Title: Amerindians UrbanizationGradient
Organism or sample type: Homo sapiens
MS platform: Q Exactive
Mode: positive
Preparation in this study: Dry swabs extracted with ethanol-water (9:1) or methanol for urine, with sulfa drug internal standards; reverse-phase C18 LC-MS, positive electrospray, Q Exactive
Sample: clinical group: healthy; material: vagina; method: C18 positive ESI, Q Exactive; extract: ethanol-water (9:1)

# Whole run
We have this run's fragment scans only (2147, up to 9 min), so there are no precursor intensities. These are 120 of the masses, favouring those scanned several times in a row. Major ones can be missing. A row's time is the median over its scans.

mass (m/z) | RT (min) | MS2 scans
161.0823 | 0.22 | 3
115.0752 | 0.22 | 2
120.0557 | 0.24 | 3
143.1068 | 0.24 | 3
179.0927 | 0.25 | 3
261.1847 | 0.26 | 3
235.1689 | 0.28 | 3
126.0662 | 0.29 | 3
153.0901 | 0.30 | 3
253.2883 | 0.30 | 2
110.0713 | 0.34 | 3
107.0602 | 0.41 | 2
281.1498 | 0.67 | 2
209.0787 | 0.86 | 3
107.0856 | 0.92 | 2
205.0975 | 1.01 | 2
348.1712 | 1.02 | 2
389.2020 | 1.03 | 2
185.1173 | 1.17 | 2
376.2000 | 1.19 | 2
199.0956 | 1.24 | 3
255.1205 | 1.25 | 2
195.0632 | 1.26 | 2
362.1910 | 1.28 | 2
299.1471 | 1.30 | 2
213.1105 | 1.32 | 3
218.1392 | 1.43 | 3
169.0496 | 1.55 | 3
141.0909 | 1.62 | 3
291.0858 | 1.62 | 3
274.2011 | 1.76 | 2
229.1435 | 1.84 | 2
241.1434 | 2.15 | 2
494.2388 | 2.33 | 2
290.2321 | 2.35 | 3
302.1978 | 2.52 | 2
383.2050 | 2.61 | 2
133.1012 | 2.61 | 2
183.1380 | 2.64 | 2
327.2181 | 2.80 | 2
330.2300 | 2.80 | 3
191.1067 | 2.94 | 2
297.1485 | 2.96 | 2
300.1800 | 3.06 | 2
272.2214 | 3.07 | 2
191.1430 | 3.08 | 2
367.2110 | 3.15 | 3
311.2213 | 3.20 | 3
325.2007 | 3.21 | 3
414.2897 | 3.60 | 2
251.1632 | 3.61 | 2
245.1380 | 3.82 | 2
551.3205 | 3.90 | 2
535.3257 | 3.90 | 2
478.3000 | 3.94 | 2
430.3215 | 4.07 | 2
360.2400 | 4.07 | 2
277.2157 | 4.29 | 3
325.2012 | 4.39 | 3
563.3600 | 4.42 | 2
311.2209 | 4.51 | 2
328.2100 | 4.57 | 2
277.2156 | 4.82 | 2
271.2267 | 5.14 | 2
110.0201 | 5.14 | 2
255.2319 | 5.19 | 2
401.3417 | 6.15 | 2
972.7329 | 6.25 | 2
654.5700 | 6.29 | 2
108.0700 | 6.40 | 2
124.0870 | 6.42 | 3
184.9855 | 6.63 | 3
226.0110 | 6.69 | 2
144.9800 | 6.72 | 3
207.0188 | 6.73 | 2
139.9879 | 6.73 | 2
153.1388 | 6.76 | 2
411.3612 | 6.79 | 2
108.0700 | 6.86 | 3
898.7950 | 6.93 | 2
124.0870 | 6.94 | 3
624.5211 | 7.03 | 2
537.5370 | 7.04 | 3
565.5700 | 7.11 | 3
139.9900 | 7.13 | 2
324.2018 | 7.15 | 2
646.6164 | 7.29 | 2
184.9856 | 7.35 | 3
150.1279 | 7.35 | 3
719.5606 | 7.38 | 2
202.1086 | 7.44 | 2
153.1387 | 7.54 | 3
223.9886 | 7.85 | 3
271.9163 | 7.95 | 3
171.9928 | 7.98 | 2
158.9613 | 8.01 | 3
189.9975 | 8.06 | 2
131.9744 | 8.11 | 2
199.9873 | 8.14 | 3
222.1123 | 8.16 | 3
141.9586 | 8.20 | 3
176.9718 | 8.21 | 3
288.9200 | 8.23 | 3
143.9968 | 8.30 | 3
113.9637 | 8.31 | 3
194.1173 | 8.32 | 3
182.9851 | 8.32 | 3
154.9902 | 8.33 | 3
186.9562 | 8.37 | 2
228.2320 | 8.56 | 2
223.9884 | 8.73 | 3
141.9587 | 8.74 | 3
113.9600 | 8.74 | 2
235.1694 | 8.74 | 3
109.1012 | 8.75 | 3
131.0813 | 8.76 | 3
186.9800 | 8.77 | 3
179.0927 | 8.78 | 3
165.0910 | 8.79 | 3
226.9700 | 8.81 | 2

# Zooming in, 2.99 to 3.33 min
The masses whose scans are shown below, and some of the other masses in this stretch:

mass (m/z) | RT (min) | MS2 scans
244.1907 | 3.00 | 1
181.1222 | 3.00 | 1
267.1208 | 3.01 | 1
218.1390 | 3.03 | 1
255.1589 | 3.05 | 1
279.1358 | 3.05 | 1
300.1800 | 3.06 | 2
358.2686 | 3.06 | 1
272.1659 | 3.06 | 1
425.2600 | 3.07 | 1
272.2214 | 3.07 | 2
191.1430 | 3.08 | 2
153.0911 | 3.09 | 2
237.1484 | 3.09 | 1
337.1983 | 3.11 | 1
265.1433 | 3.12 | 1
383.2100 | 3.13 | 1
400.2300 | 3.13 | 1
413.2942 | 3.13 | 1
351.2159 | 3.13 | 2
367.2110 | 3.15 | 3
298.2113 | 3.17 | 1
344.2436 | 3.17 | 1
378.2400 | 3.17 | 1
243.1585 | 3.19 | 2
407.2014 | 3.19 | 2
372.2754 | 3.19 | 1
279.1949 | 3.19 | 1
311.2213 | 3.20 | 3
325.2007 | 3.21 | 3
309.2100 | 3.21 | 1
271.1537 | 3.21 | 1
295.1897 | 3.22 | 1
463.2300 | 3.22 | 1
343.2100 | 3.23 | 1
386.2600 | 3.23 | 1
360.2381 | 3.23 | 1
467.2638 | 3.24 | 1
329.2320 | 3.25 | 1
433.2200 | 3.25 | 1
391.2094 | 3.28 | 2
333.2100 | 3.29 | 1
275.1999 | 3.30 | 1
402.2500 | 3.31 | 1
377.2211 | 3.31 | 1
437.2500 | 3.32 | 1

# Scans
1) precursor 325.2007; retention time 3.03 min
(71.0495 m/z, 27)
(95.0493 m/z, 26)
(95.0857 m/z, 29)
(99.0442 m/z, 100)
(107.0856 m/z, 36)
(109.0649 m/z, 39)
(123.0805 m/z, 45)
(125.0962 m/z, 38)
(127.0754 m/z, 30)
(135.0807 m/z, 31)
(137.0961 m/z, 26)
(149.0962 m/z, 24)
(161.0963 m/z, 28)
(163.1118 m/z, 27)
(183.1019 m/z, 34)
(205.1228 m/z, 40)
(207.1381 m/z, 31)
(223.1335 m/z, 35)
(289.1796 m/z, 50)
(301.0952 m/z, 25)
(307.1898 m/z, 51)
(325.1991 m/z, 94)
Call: Ion formula probably C18H29O5+.
Fragment ions: m/z 71.0495 C4H7O+; m/z 95.0493 C6H7O+; m/z 95.0857 C7H11+; m/z 99.0442 C5H7O2+; m/z 107.0856 C8H11+; m/z 109.0649 C7H9O+; m/z 127.0754 C7H11O2+ (loss of C11H18O3); m/z 135.0807 C9H11O+ (loss of C9H18O4); m/z 137.0961 C9H13O+ (loss of C9H16O4); m/z 149.0962 C10H13O+ (loss of C8H16O4); m/z 161.0963 C11H13O+ (loss of C7H16O4); m/z 163.1118 C11H15O+ (loss of C7H14O4); m/z 183.1019 C10H15O3+ (loss of C8H14O2); m/z 205.1228 C13H17O2+ (loss of C5H12O3); m/z 207.1381 C13H19O2+ (loss of C5H10O3); m/z 223.1335 C13H19O3+ (loss of C5H10O2); m/z 289.1796 C18H25O3+ (loss of 2 H2O); m/z 307.1898 C18H27O4+ (loss of H2O); m/z 325.1991 C18H29O5+ precursor

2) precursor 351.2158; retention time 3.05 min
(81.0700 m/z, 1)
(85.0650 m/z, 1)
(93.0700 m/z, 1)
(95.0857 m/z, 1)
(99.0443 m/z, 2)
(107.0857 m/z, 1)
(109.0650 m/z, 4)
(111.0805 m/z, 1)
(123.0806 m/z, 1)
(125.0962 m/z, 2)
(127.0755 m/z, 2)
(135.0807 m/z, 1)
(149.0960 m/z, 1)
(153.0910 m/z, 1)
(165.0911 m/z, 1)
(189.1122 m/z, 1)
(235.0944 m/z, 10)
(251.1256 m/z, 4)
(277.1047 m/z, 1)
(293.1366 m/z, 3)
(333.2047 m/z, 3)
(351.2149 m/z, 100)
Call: Ion formula C20H31O5+; adduct and structure open. A better scan would help confirm this.
Fragment ions: m/z 81.0700 C6H9+; m/z 85.0650 C5H9O+; m/z 93.0700 C7H9+; m/z 95.0857 C7H11+; m/z 99.0443 C5H7O2+; m/z 107.0857 C8H11+; m/z 109.0650 C7H9O+; m/z 111.0805 C7H11O+; m/z 127.0755 C7H11O2+; m/z 135.0807 C9H11O+; m/z 149.0960 C10H13O+; m/z 153.0910 C9H13O2+ (loss of C11H18O3); m/z 165.0911 C10H13O2+ (loss of C10H18O3); m/z 189.1122 C9H17O4+ (loss of C11H14O); m/z 333.2047 C20H29O4+ (loss of H2O); m/z 351.2149 C20H31O5+ precursor

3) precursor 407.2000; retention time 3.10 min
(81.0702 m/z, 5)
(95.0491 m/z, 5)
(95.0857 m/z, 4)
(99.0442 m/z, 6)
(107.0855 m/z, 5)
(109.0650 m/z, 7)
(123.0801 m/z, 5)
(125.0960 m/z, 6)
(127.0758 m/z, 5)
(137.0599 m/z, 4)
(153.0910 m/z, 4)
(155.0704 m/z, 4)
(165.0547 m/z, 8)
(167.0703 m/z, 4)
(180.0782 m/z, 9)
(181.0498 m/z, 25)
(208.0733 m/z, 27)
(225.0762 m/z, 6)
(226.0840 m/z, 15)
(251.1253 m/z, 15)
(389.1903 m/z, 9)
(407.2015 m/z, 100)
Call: Mass differences fit H2O to 389.1903. Small ions: 107.0855 C8H11+, 95.0857 C7H11+, 81.0702 C6H9+.

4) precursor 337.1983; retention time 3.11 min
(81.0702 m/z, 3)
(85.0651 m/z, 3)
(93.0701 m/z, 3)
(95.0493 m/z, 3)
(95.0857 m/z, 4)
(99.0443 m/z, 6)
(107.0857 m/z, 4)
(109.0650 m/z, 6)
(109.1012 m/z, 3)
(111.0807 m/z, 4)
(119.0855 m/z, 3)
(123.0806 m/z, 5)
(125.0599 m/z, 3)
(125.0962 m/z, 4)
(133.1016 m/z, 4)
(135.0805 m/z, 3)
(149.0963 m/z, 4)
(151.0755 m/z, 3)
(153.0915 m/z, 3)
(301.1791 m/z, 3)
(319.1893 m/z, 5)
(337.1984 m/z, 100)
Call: C17H30NaO5+; most likely C17H30O5 as [M+Na]+. No structure assigned. This ion alone may not settle the call.
Fragment ions: m/z 81.0702 C6H9+; m/z 85.0651 C5H9O+; m/z 93.0701 C7H9+; m/z 95.0493 C6H7O+; m/z 95.0857 C7H11+; m/z 99.0443 C5H7O2+; m/z 107.0857 C8H11+; m/z 109.0650 C7H9O+; m/z 109.1012 C8H13+; m/z 111.0807 C7H11O+; m/z 119.0855 C9H11+; m/z 125.0599 C7H9O2+; m/z 135.0805 C9H11O+; m/z 149.0963 C10H13O+; m/z 151.0755 C9H11O2+; m/z 153.0915 C9H13O2+ (loss of C8H17NaO3); m/z 319.1893 C17H28NaO4+ (loss of H2O); m/z 337.1984 C17H30NaO5+ precursor

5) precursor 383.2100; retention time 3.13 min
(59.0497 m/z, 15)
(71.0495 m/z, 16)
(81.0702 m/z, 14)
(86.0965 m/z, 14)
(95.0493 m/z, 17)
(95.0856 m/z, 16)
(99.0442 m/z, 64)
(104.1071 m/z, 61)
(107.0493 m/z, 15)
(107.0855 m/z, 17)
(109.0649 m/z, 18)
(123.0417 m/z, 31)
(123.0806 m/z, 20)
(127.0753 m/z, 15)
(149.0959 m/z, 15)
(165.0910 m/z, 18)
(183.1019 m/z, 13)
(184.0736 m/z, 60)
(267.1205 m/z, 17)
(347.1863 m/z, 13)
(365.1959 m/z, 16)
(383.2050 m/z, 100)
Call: Tentative formulas, best first: C21H27N4O3+, score 0.09. Small ions: 107.0855 C8H11+, 104.1071 C5H14NO+, 95.0856 C7H11+, 86.0965 C5H12N+, 81.0702 C6H9+, 59.0497 C3H7O+.

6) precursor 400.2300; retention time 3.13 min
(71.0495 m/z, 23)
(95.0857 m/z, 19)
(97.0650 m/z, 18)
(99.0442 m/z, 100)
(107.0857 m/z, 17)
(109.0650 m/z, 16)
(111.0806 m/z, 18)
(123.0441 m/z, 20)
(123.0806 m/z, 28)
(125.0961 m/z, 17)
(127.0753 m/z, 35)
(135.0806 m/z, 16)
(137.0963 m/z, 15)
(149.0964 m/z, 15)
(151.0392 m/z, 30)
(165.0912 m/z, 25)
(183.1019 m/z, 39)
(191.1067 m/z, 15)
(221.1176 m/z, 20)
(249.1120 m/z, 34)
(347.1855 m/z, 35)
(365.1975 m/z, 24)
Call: Small ions: 107.0857 C8H11+, 95.0857 C7H11+, 71.0495 C4H7O+.

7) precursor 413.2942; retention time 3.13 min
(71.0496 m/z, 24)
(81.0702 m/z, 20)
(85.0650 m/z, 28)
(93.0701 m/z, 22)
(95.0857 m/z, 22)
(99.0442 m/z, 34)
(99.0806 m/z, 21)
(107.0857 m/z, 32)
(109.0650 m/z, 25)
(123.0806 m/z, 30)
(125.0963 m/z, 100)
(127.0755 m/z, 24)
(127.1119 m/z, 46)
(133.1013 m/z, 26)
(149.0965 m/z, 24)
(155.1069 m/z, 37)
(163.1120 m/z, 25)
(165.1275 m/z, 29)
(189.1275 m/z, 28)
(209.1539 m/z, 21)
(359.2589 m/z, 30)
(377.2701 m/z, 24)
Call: Small ions: 107.0857 C8H11+, 95.0857 C7H11+, 93.0701 C7H9+, 81.0702 C6H9+, 71.0496 C4H7O+.

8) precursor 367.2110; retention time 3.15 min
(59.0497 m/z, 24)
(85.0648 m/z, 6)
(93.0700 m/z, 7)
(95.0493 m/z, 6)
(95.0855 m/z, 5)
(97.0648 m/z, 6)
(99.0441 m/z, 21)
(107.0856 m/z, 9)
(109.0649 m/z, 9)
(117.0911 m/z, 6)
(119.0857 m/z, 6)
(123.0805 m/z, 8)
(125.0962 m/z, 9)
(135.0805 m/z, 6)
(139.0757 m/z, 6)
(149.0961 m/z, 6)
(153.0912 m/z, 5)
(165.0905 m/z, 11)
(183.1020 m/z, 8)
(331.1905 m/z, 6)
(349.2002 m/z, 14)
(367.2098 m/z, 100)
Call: Ion formula C20H31O6+; adduct and structure open. A better scan would help confirm this.
Fragment ions: m/z 59.0497 C3H7O+; m/z 85.0648 C5H9O+; m/z 93.0700 C7H9+; m/z 95.0493 C6H7O+; m/z 95.0855 C7H11+; m/z 97.0648 C6H9O+; m/z 99.0441 C5H7O2+; m/z 107.0856 C8H11+; m/z 109.0649 C7H9O+; m/z 117.0911 C6H13O2+; m/z 119.0857 C9H11+; m/z 135.0805 C9H11O+; m/z 139.0757 C8H11O2+; m/z 149.0961 C10H13O+; m/z 153.0912 C9H13O2+; m/z 165.0905 C10H13O2+; m/z 183.1020 C10H15O3+ (loss of C10H16O3); m/z 331.1905 C20H27O4+ (loss of 2 H2O); m/z 349.2002 C20H29O5+ (loss of H2O); m/z 367.2098 C20H31O6+ precursor

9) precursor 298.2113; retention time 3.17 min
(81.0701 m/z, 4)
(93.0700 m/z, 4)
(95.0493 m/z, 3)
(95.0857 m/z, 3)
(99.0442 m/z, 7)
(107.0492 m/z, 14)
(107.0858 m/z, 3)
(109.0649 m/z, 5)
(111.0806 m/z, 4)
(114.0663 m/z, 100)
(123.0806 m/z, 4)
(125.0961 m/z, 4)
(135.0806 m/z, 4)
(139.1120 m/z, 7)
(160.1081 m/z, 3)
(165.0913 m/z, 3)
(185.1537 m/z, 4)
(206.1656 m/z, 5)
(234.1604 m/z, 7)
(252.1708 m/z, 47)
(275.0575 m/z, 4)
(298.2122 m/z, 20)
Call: C15H28N3O3+; most likely C15H27N3O3 as [M+H]+. No structure assigned. A better scan would help confirm this.
Fragment ions: m/z 93.0700 C7H9+; m/z 99.0442 C5H7O2+ (loss of C10H21N3O); m/z 107.0492 C7H7O+ (loss of C8H21N3O2); m/z 109.0649 C7H9O+ (loss of C8H19N3O2); m/z 114.0663 C4H8N3O+ (loss of C11H20O2); m/z 139.1120 C9H15O+ (loss of C6H13N3O2); m/z 185.1537 C11H21O2+ (loss of C4H7N3O); m/z 206.1656 C12H20N3+ (loss of C3H8O3); m/z 234.1604 C13H20N3O+; m/z 252.1708 C13H22N3O2+ (loss of C2H6O); m/z 298.2122 C15H28N3O3+ precursor

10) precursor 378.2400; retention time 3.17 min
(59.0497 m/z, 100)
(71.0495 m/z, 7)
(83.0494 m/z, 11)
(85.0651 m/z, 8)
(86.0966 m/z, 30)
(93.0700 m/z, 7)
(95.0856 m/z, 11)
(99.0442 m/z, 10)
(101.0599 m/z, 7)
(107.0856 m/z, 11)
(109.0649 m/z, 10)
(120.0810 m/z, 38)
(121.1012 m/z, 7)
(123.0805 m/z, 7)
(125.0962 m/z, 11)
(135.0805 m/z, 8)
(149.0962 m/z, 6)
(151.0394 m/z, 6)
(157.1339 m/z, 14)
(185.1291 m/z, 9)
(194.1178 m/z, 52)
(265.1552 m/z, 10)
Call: Tentative formulas, best first: C18H37NO5P+, score 0.29; C20H32N3O4+, score 0.11. Small ions: 120.0810 C8H10N+, 107.0856 C8H11+, 95.0856 C7H11+, 93.0700 C7H9+, 86.0966 C5H12N+, 59.0497 C3H7O+.

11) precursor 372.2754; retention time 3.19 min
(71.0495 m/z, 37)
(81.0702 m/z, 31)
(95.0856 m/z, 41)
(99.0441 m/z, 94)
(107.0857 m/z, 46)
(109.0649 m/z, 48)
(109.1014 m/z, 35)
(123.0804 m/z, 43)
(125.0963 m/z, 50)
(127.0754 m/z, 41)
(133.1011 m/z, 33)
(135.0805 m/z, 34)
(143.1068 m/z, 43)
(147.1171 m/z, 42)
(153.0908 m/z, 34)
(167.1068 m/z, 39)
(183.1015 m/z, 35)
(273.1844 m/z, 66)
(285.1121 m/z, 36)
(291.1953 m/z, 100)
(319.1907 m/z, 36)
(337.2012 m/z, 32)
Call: Ion formula C20H38NO5+; adduct and structure open. A better scan would help confirm this.
Fragment ions: m/z 71.0495 C4H7O+; m/z 81.0702 C6H9+; m/z 95.0856 C7H11+; m/z 99.0441 C5H7O2+; m/z 107.0857 C8H11+; m/z 109.0649 C7H9O+; m/z 109.1014 C8H13+; m/z 127.0754 C7H11O2+; m/z 135.0805 C9H11O+; m/z 143.1068 C8H15O2+; m/z 147.1171 C11H15+; m/z 153.0908 C9H13O2+; m/z 167.1068 C10H15O2+; m/z 183.1015 C10H15O3+ (loss of C10H23NO2); m/z 273.1844 C18H25O2+; m/z 291.1953 C18H27O3+

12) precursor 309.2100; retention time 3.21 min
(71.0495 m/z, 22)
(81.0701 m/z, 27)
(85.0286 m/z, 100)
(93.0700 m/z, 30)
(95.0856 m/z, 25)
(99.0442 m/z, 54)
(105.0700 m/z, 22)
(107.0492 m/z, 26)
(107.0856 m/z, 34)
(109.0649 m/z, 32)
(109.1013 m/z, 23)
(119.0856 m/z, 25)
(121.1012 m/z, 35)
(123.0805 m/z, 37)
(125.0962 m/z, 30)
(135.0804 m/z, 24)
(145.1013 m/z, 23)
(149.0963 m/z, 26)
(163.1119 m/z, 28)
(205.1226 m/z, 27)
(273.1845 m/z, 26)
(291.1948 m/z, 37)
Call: Small ions: 145.1013 C11H13+, 119.0856 C9H11+, 109.1013 C8H13+, 107.0856 C8H11+, 105.0700 C8H9+, 95.0856 C7H11+, 93.0700 C7H9+, 85.0286 C4H5O2+, 81.0701 C6H9+, 71.0495 C4H7O+.

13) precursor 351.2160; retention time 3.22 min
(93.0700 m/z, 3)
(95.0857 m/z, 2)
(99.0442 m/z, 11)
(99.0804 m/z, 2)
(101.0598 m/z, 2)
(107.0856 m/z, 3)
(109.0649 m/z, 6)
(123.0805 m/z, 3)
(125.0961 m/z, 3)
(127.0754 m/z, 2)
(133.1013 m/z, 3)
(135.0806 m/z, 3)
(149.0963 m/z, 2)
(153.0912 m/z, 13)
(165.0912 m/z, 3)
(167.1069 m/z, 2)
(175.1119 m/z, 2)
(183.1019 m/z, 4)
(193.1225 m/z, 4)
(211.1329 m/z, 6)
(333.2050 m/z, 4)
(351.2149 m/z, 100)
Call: C20H31O5+; most likely C20H30O5 as [M+H]+. No structure assigned.
Fragment ions: m/z 93.0700 C7H9+; m/z 95.0857 C7H11+; m/z 99.0442 C5H7O2+; m/z 99.0804 C6H11O+; m/z 101.0598 C5H9O2+; m/z 107.0856 C8H11+; m/z 109.0649 C7H9O+; m/z 127.0754 C7H11O2+; m/z 135.0806 C9H11O+; m/z 149.0963 C10H13O+; m/z 153.0912 C9H13O2+ (loss of C11H18O3); m/z 165.0912 C10H13O2+ (loss of C10H18O3); m/z 167.1069 C10H15O2+ (loss of C10H16O3); m/z 175.1119 C12H15O+ (loss of C8H16O4); m/z 183.1019 C10H15O3+ (loss of C10H16O2); m/z 193.1225 C12H17O2+ (loss of C8H14O3); m/z 211.1329 C12H19O3+ (loss of C8H12O2); m/z 333.2050 C20H29O4+ (loss of H2O); m/z 351.2149 C20H31O5+ precursor

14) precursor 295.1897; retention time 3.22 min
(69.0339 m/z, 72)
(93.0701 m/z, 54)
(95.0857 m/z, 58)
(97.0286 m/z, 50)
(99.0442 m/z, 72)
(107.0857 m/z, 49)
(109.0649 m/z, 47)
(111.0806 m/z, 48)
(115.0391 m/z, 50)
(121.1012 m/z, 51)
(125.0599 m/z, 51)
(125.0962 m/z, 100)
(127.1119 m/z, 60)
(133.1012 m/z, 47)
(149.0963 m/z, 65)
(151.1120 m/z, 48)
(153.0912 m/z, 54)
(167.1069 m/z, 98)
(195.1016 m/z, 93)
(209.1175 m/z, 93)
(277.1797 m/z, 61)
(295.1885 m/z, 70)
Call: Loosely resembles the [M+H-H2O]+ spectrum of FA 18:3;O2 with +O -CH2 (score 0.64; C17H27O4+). Tentative formulas, best first: C17H27O4+, score 0.88. The first would be C17H26O4 as [M+H]+. Assuming C17H27O4+: fragment formulas: 277.1797 C17H25O3+, 209.1175 C12H17O3+, 195.1016 C11H15O3+, 167.1069 C10H15O2+, 153.0912 C9H13O2+, 151.1120 C10H15O+, 149.0963 C10H13O+, 127.1119 C8H15O+, 125.0599 C7H9O2+, 115.0391 C5H7O3+, 111.0806 C7H11O+, 109.0649 C7H9O+, 107.0857 C8H11+, 99.0442 C5H7O2+, 97.0286 C5H5O2+, 95.0857 C7H11+, 93.0701 C7H9+, 69.0339 C4H5O+. Mass differences fit H2O to 277.1797.

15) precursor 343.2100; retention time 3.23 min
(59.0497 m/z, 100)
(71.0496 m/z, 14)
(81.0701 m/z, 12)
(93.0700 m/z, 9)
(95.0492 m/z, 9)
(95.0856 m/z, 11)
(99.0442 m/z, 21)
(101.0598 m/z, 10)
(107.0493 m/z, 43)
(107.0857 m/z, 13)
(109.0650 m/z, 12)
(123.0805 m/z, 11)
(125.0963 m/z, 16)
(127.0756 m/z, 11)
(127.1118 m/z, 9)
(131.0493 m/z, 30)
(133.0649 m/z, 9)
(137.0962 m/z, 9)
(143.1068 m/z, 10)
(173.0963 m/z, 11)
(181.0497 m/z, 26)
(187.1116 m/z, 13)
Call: C18H31O6+; most likely C18H30O6 as [M+H]+. No structure assigned. A better scan would help confirm this.
Fragment ions: m/z 59.0497 C3H7O+; m/z 71.0496 C4H7O+; m/z 81.0701 C6H9+; m/z 93.0700 C7H9+; m/z 95.0492 C6H7O+; m/z 95.0856 C7H11+; m/z 99.0442 C5H7O2+; m/z 101.0598 C5H9O2+; m/z 107.0493 C7H7O+; m/z 107.0857 C8H11+; m/z 109.0650 C7H9O+; m/z 127.0756 C7H11O2+; m/z 127.1118 C8H15O+; m/z 131.0493 C9H7O+; m/z 133.0649 C9H9O+; m/z 137.0962 C9H13O+; m/z 143.1068 C8H15O2+; m/z 173.0963 C12H13O+; m/z 181.0497 C9H9O4+; m/z 187.1116 C13H15O+

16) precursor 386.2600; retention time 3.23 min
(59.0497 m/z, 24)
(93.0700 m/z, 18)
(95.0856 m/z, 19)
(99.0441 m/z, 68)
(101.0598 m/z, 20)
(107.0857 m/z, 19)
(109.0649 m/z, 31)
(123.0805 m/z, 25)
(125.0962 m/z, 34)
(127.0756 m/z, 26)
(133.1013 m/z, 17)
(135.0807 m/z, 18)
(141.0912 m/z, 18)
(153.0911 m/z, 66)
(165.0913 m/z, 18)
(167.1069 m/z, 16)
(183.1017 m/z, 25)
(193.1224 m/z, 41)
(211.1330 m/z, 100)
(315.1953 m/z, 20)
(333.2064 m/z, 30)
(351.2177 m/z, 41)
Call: Small ions: 107.0857 C8H11+, 95.0856 C7H11+, 93.0700 C7H9+, 59.0497 C3H7O+.

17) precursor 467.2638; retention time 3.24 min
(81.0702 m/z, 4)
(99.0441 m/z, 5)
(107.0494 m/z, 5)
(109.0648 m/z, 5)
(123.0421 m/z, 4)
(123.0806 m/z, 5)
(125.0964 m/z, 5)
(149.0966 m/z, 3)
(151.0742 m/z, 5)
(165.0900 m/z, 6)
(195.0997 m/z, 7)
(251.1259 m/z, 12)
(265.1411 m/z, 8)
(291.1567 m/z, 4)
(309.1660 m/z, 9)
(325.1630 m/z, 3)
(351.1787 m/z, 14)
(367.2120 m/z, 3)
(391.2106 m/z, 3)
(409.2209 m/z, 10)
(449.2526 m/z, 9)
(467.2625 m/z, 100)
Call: Ion formula probably C23H40NaO8+. A better scan would help confirm this.
Fragment ions: m/z 81.0702 C6H9+; m/z 99.0441 C5H7O2+; m/z 107.0494 C7H7O+; m/z 109.0648 C7H9O+; m/z 123.0421 C5H8NaO2+; m/z 149.0966 C10H13O+; m/z 151.0742 C7H12NaO2+; m/z 195.0997 C9H16NaO3+; m/z 251.1259 C12H20NaO4+; m/z 265.1411 C13H22NaO4+; m/z 291.1567 C15H24NaO4+ (loss of C8H16O4); m/z 309.1660 C15H26NaO5+ (loss of C8H14O3); m/z 351.1787 C17H28NaO6+ (loss of C6H12O2); m/z 449.2526 C23H38NaO7+ (loss of H2O); m/z 467.2625 C23H40NaO8+ precursor

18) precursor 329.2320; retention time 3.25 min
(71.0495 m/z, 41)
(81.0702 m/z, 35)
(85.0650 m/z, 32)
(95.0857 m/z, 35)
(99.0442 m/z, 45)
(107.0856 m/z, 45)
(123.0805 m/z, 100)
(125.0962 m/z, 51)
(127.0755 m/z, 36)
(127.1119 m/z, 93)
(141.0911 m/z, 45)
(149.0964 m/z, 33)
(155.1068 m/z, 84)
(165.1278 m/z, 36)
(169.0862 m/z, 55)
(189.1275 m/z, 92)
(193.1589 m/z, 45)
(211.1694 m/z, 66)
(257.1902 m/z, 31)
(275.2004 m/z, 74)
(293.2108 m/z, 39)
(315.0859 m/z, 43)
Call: C18H33O5+; most likely C18H32O5 as [M+H]+. No structure assigned.
Fragment ions: m/z 71.0495 C4H7O+; m/z 81.0702 C6H9+; m/z 85.0650 C5H9O+; m/z 95.0857 C7H11+; m/z 99.0442 C5H7O2+; m/z 107.0856 C8H11+; m/z 127.0755 C7H11O2+; m/z 127.1119 C8H15O+; m/z 141.0911 C8H13O2+ (loss of C10H20O3); m/z 149.0964 C10H13O+; m/z 155.1068 C9H15O2+ (loss of C9H18O3); m/z 165.1278 C11H17O+ (loss of C7H16O4); m/z 169.0862 C9H13O3+ (loss of C9H20O2); m/z 193.1589 C13H21O+ (loss of C5H12O4); m/z 211.1694 C13H23O2+ (loss of C5H10O3); m/z 257.1902 C18H25O+; m/z 275.2004 C18H27O2+ (loss of 3 H2O); m/z 293.2108 C18H29O3+ (loss of 2 H2O)

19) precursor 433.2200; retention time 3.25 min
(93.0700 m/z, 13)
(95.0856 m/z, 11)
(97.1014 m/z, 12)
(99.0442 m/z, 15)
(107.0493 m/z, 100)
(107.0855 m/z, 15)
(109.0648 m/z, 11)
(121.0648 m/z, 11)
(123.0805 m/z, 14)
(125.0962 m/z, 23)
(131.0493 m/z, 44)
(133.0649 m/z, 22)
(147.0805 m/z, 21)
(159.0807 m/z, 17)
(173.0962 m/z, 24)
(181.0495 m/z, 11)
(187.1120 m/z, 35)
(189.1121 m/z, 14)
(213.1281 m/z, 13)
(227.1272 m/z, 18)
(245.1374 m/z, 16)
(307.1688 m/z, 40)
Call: Tentative formulas, best first: C24H33O7+, score 0.25. Small ions: 107.0855 C8H11+, 97.1014 C7H13+, 95.0856 C7H11+, 93.0700 C7H9+.

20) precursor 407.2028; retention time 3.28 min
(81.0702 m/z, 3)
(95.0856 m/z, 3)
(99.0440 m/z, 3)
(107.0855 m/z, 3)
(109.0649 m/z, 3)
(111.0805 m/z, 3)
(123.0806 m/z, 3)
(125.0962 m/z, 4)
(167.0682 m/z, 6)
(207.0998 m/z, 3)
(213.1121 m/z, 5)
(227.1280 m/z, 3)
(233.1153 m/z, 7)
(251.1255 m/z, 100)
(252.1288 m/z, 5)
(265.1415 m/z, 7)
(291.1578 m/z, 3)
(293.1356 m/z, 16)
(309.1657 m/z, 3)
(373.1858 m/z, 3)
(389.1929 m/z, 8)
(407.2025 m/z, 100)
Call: Ion formula probably C20H32NaO7+. A better scan would help confirm this.
Fragment ions: m/z 167.0682 C7H12NaO3+; m/z 213.1121 C11H17O4+ (loss of C9H15NaO3); m/z 233.1153 C12H18NaO3+ (loss of C8H14O4); m/z 251.1255 C12H20NaO4+ (loss of C8H12O3); m/z 265.1415 C13H22NaO4+ (loss of C7H10O3); m/z 293.1356 C14H22NaO5+ (loss of C6H10O2); m/z 389.1929 C20H30NaO6+ (loss of H2O); m/z 407.2025 C20H32NaO7+ precursor

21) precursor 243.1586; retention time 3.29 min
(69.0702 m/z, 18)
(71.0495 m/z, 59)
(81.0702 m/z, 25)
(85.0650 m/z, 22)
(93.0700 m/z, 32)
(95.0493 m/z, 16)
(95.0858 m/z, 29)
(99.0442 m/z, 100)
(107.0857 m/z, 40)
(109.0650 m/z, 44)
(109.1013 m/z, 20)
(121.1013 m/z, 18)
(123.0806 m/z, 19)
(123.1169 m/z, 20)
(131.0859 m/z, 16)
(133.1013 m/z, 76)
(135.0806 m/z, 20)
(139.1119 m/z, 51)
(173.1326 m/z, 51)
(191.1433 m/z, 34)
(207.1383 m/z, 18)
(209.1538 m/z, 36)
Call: C13H23O4+; most likely C13H22O4 as [M+H]+. No structure assigned.
Fragment ions: m/z 69.0702 C5H9+ (loss of C8H14O4); m/z 71.0495 C4H7O+ (loss of C9H16O3); m/z 81.0702 C6H9+ (loss of C7H14O4); m/z 85.0650 C5H9O+ (loss of C8H14O3); m/z 93.0700 C7H9+ (loss of C6H14O4); m/z 95.0493 C6H7O+ (loss of C7H16O3); m/z 95.0858 C7H11+ (loss of C6H12O4); m/z 99.0442 C5H7O2+ (loss of C8H16O2); m/z 107.0857 C8H11+ (loss of C5H12O4); m/z 109.0650 C7H9O+ (loss of C6H14O3); m/z 109.1013 C8H13+ (loss of C5H10O4); m/z 123.1169 C9H15+ (loss of C4H8O4); m/z 131.0859 C10H11+; m/z 139.1119 C9H15O+ (loss of C4H8O3); m/z 207.1383 C13H19O2+ (loss of 2 H2O)

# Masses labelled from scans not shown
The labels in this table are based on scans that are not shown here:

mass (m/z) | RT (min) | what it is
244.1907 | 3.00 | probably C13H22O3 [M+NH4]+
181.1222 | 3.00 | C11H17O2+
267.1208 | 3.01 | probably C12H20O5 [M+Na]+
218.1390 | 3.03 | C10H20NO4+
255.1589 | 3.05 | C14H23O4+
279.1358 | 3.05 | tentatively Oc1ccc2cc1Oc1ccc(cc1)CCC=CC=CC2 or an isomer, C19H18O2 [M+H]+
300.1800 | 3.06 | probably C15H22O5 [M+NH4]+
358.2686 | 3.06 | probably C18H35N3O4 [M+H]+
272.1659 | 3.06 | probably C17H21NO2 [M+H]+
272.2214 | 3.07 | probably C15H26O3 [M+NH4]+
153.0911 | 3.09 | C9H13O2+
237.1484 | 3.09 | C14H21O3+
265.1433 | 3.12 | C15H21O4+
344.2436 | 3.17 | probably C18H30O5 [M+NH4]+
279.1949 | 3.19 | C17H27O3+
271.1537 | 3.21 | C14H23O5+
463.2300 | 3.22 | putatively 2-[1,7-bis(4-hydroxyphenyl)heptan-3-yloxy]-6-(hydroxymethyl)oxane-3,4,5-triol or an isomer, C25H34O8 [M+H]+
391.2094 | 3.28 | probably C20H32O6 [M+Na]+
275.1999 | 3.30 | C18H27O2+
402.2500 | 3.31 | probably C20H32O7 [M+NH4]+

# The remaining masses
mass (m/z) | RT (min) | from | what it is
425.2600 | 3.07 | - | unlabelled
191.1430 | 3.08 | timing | probably [M+H-2H2O]+ of the molecule that gives 244.1907 (C13H22O3)
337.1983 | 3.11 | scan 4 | probably C17H30O5 [M+Na]+
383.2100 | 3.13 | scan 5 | unlabelled
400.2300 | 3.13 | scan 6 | unlabelled
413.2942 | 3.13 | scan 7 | unlabelled
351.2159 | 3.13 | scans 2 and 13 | probably C20H30O5 [M+H]+
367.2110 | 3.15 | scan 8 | probably C20H31O6+
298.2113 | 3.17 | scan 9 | probably C15H27N3O3 [M+H]+
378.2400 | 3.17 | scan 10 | unlabelled
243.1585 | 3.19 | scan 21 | probably C13H22O4 [M+H]+
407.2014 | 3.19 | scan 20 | tentatively C20H32NaO7+
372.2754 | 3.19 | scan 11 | probably C20H38NO5+
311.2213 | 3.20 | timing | probably [M+H-H2O]+ of the molecule that gives 329.2320 (C18H32O5)
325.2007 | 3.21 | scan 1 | tentatively C18H29O5+
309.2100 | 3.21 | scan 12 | unlabelled
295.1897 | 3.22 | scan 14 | unlabelled
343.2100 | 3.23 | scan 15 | probably C18H30O6 [M+H]+
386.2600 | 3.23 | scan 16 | unlabelled
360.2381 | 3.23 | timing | probably [M+NH4]+ of the molecule that gives 343.2100 (C18H30O6)
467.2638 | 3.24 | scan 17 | tentatively C23H40NaO8+
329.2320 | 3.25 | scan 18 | probably C18H32O5 [M+H]+
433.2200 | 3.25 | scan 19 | unlabelled
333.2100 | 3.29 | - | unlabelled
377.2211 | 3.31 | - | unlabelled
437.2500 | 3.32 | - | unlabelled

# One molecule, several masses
- At 3.00 min, 2 masses probably come from one molecule, C13H22O3: 244.1907 [M+NH4]+ and 191.1430 [M+H-2H2O]+.
- At 3.23 min, 2 masses probably come from one molecule, C18H30O6: 343.2100 [M+H]+ and 360.2381 [M+NH4]+.
- At 3.25 min, 2 masses probably come from one molecule, C18H32O5: 329.2320 [M+H]+ and 311.2213 [M+H-H2O]+.